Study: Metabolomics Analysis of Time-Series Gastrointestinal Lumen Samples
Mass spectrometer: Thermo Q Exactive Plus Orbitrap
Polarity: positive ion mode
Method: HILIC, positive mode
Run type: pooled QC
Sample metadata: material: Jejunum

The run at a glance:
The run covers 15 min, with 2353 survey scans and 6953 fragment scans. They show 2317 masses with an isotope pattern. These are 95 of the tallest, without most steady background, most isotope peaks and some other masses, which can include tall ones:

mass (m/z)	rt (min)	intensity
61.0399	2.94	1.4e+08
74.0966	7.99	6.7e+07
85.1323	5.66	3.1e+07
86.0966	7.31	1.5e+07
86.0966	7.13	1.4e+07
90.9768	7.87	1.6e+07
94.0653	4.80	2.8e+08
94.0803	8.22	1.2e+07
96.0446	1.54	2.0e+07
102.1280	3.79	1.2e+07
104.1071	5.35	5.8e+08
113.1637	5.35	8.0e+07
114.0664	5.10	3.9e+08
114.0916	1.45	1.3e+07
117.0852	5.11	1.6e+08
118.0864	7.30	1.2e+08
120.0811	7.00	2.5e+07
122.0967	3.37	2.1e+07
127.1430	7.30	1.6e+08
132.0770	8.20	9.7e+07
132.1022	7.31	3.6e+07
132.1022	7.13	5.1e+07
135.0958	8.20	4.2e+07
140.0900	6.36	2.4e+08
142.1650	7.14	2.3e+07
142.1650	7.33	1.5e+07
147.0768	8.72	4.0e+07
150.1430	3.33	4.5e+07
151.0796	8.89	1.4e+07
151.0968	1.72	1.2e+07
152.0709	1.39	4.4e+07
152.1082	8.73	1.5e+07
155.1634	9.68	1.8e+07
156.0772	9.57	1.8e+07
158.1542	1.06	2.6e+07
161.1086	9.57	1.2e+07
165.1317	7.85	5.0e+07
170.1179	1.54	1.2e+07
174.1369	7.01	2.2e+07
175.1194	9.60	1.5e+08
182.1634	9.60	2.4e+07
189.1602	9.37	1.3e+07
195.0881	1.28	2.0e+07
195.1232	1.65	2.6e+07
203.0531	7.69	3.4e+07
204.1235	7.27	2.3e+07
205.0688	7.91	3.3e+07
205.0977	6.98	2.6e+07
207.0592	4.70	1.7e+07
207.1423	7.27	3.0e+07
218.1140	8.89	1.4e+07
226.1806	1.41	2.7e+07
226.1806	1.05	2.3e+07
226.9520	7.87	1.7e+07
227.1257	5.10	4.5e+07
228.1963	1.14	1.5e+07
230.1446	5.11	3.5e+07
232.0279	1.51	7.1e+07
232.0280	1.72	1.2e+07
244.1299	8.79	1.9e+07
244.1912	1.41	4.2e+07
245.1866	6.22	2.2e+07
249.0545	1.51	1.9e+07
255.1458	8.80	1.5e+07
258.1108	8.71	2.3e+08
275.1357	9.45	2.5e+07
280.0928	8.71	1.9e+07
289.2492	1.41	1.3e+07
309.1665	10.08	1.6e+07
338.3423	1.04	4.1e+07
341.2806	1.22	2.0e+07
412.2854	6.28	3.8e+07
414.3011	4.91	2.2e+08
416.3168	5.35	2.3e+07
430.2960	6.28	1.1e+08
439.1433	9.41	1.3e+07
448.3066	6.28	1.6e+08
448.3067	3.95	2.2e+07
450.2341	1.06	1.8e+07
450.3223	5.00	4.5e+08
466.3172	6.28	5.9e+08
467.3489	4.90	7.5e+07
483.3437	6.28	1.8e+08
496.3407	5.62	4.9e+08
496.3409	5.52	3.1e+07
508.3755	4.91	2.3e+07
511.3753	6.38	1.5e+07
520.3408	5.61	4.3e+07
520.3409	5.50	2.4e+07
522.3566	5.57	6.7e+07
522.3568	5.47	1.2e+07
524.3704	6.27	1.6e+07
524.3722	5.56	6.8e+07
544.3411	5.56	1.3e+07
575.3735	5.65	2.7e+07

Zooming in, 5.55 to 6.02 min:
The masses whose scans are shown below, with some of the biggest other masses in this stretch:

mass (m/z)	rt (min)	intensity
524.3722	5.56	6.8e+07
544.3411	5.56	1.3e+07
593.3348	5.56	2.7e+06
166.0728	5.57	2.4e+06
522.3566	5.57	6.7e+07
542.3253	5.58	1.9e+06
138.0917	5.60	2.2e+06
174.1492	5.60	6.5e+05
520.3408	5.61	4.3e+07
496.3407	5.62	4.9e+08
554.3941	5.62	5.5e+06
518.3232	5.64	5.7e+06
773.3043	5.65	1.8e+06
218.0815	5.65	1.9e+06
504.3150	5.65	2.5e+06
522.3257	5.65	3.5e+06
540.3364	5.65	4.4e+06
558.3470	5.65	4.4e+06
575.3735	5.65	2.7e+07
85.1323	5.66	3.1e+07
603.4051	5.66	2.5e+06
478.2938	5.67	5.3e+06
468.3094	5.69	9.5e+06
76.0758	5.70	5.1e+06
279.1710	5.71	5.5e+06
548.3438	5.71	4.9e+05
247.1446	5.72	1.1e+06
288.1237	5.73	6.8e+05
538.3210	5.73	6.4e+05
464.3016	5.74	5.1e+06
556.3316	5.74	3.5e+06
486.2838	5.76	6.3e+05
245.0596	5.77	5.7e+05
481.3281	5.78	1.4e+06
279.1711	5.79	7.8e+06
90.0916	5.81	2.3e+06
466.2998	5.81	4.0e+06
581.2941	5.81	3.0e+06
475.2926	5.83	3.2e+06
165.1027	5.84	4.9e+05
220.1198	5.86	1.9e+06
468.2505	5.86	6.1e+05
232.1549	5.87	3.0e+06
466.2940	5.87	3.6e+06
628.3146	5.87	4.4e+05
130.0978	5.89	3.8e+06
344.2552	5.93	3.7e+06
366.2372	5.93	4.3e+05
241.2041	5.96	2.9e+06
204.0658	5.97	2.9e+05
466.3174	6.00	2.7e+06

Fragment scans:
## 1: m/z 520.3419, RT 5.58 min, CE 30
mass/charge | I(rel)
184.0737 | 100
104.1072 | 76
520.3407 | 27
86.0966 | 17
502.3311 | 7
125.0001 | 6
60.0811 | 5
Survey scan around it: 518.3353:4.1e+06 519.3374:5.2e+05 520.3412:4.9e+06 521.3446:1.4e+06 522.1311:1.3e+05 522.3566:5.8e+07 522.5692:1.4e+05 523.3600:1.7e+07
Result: Fragments are those of a lysophosphatidylcholine. Mass fits LPC 18:2, C26H50NO7P, as [M+H]+. Double-bond position and branching are not determined.

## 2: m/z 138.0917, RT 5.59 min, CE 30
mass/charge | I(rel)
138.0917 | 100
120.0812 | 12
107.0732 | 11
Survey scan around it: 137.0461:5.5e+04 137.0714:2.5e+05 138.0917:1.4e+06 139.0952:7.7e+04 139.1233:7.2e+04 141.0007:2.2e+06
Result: Likely formula C8H11NO ([M+H]+, ion C8H12NO+). Class: Pyridines and derivatives.
Chance of each structure for C8H11NO [M+H]+: 2-(6-methyl-3-pyridinyl)ethanol, Cc1ccc(CCO)cn1, p=11%; other, p=89%

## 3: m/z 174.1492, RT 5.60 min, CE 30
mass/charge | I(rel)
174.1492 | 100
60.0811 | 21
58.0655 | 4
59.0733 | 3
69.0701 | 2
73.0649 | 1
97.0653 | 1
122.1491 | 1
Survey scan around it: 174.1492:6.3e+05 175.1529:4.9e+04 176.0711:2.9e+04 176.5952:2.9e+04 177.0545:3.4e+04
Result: Peaks explained: 69.0701 C5H9+, 60.0811 C3H10N+, 58.0655 C3H8N+. Composition C9H20NO2+; not identified further. Class: Carboxylic acids and derivatives.

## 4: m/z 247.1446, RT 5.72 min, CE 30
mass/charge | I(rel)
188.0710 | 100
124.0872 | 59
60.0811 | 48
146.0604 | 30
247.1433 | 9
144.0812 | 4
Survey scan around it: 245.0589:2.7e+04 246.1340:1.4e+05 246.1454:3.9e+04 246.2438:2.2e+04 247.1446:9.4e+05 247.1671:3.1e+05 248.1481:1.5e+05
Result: Composition C14H19N2O2+; not identified further. Class: Carboxylic acids and derivatives.

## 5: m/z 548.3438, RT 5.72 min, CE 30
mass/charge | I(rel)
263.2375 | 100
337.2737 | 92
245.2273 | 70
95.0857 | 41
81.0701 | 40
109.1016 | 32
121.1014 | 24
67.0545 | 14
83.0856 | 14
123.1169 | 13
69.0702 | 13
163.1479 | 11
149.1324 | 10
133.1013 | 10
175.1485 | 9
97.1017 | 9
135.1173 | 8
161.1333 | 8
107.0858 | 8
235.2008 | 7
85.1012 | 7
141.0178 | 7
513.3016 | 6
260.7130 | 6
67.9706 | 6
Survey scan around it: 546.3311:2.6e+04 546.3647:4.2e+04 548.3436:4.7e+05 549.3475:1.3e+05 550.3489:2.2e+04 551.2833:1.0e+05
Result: Likely formula C27H46O10 ([M+NH4]+, ion C27H50NO10+). Class: Fatty Acyls.

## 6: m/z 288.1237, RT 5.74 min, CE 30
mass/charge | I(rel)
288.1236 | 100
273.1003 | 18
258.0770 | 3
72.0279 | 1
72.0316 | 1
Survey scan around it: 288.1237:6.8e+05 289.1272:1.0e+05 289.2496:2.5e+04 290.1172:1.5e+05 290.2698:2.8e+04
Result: Likely formula C16H17NO4 ([M+H]+, ion C16H18NO4+).
Chance of each structure for C16H17NO4 [M+H]+: 7,8-dimethoxy-2,2-dimethyl-6H-pyrano[3,2-c]quinolin-5-one, COc1ccc2c3c(c(=O)[nH]c2c1OC)C=CC(C)(C)O3, p=10%; 1,2,5,8-tetramethoxy-9H-carbazole, COc1ccc2c([nH]c3c(OC)ccc(OC)c32)c1OC, p=10%; 1,2,7,8-tetramethoxy-9H-carbazole, COc1ccc2c([nH]c3c(OC)c(OC)ccc32)c1OC, p=9%; 1,2,4,8-tetramethoxy-9H-carbazole, COc1cc(OC)c2c([nH]c3c(OC)cccc32)c1OC, p=6%; other, p=65%

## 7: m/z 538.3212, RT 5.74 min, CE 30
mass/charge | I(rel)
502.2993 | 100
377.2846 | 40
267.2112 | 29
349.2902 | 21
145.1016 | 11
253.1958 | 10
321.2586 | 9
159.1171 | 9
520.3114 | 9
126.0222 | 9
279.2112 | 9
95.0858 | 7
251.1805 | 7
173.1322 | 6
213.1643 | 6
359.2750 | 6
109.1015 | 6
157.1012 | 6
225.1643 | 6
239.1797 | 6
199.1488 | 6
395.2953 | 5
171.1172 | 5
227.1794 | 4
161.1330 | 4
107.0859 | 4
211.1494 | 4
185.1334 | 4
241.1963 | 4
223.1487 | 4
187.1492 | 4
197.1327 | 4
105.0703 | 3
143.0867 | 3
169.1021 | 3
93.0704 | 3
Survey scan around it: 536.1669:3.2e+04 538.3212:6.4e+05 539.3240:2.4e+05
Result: Composition C29H48NO6S+; not identified further. Class: Steroids and steroid derivatives.

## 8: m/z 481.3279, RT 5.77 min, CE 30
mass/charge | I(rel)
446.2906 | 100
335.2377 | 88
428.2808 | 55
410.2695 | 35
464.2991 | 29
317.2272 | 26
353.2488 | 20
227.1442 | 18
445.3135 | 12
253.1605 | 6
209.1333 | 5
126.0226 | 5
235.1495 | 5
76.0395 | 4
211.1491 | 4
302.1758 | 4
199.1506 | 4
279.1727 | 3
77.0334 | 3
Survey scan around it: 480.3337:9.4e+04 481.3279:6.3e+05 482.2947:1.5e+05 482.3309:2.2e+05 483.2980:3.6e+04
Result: Tentatively 7-oxo-glycodeoxycholate, CC(CCC(=O)NCC(=O)O)C1CCC2C3C(=O)CC4CC(O)CCC4(C)C3CC(O)C12C (C26H41NO6, [M+NH4]+). Class: Steroids and steroid derivatives.
Chance of each structure for C26H41NO6 [M+NH4]+: 7-oxo-glycodeoxycholate, CC(CCC(=O)NCC(=O)O)C1CCC2C3C(=O)CC4CC(O)CCC4(C)C3CC(O)C12C, p=61%; other, p=39%

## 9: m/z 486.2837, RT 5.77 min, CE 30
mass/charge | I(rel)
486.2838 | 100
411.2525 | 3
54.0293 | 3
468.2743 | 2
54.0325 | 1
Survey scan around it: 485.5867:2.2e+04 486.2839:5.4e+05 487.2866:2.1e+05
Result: Appears at about the same time as scan 8, and together they fit one molecule, C26H41NO6, as [M+NH4]+ there and [M+Na]+ here. So this ion is probably C26H41NNaO6+.
Chance of each structure for C26H41NO6 [M+Na]+: CC(CCC(=O)NCC(=O)O)C1CCC2C3C(O)CC4CC(O)CCC4(C)C3CC(=O)C12C (in silico), p=9%; CC(CCC(=O)NCC(=O)O)C1CCC2C3C(=O)C(O)C4CC(O)CCC4(C)C3CCC12C (in silico), p=3%; other, p=88%

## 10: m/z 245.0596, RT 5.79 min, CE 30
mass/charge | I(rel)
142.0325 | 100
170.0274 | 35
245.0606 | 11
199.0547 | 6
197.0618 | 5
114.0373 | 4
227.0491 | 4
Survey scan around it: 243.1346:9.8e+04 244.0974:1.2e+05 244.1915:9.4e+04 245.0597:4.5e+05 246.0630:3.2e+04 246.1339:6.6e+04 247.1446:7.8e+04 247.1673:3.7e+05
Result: Likely formula C9H12N2O4S ([M+H]+, ion C9H13N2O4S+). Class: Carboxylic acids and derivatives.
Chance of each structure for C9H12N2O4S [M+H]+: O=C(O)CNC(=O)C1CSC2CCC(=O)N21 (in silico), p=13%; Cc1sc(=O)n(CC(=O)NCC(=O)O)c1C, p=6%; other, p=81%

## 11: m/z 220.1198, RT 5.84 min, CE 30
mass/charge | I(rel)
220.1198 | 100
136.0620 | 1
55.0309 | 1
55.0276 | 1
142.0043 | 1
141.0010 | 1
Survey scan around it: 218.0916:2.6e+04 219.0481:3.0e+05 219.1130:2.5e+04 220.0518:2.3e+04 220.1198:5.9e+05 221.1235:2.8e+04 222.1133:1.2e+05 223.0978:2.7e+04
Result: Composition C10H14N5O+; not identified further. A better scan would help confirm this.

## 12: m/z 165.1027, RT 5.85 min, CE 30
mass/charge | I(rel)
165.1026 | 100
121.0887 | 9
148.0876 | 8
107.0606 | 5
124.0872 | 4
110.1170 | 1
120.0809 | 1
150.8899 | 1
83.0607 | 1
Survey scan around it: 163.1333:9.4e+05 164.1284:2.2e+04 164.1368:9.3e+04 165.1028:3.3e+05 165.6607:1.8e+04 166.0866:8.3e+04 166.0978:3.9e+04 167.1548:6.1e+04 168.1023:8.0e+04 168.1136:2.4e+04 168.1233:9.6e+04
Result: Composition C9H13N2O+; not identified further.

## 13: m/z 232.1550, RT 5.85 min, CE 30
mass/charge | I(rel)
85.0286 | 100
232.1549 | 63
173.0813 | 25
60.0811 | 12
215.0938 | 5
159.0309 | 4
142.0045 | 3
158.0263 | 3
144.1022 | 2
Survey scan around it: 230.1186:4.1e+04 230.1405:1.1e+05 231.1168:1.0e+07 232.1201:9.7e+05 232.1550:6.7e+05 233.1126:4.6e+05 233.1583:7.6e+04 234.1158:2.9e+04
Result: Composition C11H22NO4+; not identified further. Class: Fatty Acyls.

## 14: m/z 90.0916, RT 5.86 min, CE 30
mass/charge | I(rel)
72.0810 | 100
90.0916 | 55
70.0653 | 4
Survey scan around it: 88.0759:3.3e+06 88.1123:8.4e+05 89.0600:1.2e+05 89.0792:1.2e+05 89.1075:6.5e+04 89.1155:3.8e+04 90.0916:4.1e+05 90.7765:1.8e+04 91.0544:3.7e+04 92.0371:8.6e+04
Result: [M+H]+ of C4H11NO, probably Dimethylethanolamine, CN(C)CCO. Class: Organonitrogen compounds.
Chance of each structure for C4H11NO [M+H]+: Dimethylethanolamine, CN(C)CCO, p=77%; other, p=23%

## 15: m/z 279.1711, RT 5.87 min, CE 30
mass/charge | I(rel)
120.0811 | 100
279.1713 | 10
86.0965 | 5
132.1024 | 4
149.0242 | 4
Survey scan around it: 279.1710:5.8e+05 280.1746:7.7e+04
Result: Assigned product ions: 120.0811 C8H10N+, 86.0965 C5H12N+. [M+H]+ of C15H22N2O3; a weak lead is H-Phe-Leu-OH, CC(C)CC(NC(=O)C(N)Cc1ccccc1)C(=O)O or something close to it.

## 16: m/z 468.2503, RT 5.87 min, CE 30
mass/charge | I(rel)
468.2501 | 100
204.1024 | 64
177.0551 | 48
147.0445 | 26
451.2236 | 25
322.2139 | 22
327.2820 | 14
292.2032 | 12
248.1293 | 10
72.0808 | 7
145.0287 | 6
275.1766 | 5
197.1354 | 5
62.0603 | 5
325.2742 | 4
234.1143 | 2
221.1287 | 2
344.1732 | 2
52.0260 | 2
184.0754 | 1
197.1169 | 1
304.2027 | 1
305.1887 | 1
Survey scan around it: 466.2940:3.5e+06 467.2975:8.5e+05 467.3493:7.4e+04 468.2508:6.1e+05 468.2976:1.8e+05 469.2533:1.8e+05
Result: Composition C26H34N3O5+; not identified further. Class: Cinnamic acids and derivatives.

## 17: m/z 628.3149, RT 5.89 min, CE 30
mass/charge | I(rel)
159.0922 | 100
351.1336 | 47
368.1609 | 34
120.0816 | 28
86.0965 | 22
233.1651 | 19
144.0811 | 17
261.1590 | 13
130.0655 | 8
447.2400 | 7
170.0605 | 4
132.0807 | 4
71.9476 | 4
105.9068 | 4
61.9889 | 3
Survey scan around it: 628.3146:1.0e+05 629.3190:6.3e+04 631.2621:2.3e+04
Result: Likely formula C35H41N5O6 ([M+H]+, ion C35H42N5O6+). Class: Polypeptides.
Chance of each structure for C35H41N5O6 [M+H]+: CCC(C)C(NC(=O)C(N)Cc1ccccc1)C(=O)NC(Cc1c[nH]c2ccccc12)C(=O)NC(Cc1ccc(O)cc1)C(=O)O (in silico), p=9%; CC(C)CC(NC(=O)C(N)Cc1ccccc1)C(=O)NC(Cc1c[nH]c2ccccc12)C(=O)NC(Cc1ccc(O)cc1)C(=O)O (in silico), p=4%; other, p=87%

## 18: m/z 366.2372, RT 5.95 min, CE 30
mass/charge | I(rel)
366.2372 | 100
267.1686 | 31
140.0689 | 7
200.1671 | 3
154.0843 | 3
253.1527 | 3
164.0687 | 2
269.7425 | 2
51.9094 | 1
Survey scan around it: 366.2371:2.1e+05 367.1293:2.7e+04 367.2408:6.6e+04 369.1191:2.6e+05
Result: Likely formula C17H33N3O4 ([M+Na]+, ion C17H33N3NaO4+).

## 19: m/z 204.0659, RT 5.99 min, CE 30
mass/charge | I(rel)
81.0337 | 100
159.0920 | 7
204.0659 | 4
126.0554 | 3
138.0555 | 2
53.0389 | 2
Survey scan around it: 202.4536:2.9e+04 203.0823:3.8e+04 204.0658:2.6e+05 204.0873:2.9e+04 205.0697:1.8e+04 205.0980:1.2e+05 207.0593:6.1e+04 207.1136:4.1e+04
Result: Level 4: C11H10NO3+.

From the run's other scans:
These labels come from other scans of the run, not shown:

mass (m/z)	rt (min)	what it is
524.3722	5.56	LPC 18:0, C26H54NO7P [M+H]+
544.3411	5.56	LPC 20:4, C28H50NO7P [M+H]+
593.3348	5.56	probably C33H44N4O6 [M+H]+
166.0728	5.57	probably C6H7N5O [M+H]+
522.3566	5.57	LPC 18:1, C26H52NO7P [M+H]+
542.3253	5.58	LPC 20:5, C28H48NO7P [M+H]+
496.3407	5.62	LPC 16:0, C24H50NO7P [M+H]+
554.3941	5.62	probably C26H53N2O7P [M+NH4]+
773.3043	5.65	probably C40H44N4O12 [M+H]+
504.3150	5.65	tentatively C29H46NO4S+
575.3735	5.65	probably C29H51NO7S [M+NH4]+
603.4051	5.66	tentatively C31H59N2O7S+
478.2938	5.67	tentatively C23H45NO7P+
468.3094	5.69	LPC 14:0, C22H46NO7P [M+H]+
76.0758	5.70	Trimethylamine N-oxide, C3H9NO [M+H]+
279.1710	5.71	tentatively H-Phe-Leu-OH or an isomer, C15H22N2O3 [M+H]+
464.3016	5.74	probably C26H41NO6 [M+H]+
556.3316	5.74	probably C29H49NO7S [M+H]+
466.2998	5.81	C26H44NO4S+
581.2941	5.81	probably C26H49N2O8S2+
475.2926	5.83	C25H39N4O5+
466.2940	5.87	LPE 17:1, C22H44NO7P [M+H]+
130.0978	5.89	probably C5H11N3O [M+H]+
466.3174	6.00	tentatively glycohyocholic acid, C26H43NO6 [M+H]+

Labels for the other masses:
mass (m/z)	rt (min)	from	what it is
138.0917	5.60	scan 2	probably C8H11NO [M+H]+
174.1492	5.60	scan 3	C9H20NO2+
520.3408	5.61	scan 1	LPC 18:2, C26H50NO7P [M+H]+
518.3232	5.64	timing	probably [M+Na]+ of the molecule that gives 496.3407 (LPC 16:0)
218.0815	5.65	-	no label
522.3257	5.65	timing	probably [M+H-2H2O]+ of the molecule that gives 575.3735 (C29H51NO7S)
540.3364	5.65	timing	probably [M+H-H2O]+ of the molecule that gives 575.3735 (C29H51NO7S)
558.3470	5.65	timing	probably [M+H]+ of the molecule that gives 575.3735 (C29H51NO7S)
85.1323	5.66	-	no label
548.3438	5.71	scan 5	probably C27H46O10 [M+NH4]+
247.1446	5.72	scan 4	C14H19N2O2+
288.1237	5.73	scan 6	probably C16H17NO4 [M+H]+
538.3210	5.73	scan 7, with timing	probably [M+H-H2O]+ of the molecule that gives 556.3316 (C29H49NO7S)
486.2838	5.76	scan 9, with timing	probably [M+Na]+ of the molecule that gives 481.3281 (tentatively 7-oxo-glycodeoxycholate)
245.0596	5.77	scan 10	probably C9H12N2O4S [M+H]+
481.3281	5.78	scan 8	tentatively 7-oxo-glycodeoxycholate, C26H41NO6 [M+NH4]+
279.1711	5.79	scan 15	tentatively H-Phe-Leu-OH or an isomer, C15H22N2O3 [M+H]+
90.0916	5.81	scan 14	likely Dimethylethanolamine, C4H11NO [M+H]+
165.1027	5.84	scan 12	C9H13N2O+
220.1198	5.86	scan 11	probably C10H14N5O+
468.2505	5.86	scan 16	C26H34N3O5+
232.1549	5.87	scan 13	C11H22NO4+
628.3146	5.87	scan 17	probably C35H41N5O6 [M+H]+
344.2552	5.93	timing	probably [M+H]+ of the molecule that gives 366.2372 (C17H33N3O4)
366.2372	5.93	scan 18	probably C17H33N3O4 [M+Na]+
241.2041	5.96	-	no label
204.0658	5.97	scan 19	C11H10NO3+

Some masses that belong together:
- At 5.62 min, 2 masses probably come from one molecule, LPC 16:0 (C24H50NO7P): 496.3407 [M+H]+ and 518.3232 [M+Na]+.
- At 5.65 min, 4 masses probably come from one molecule, C29H51NO7S: 575.3735 [M+NH4]+, 558.3470 [M+H]+, 540.3364 [M+H-H2O]+ and 522.3257 [M+H-2H2O]+.
- At 5.74 min, 2 masses probably come from one molecule, C29H49NO7S: 556.3316 [M+H]+ and 538.3210 [M+H-H2O]+.
- At 5.78 min, 2 masses probably come from one molecule, tentatively 7-oxo-glycodeoxycholate (C26H41NO6): 481.3281 [M+NH4]+ and 486.2838 [M+Na]+.
- At 5.93 min, 2 masses probably come from one molecule, C17H33N3O4: 366.2372 [M+Na]+ and 344.2552 [M+H]+.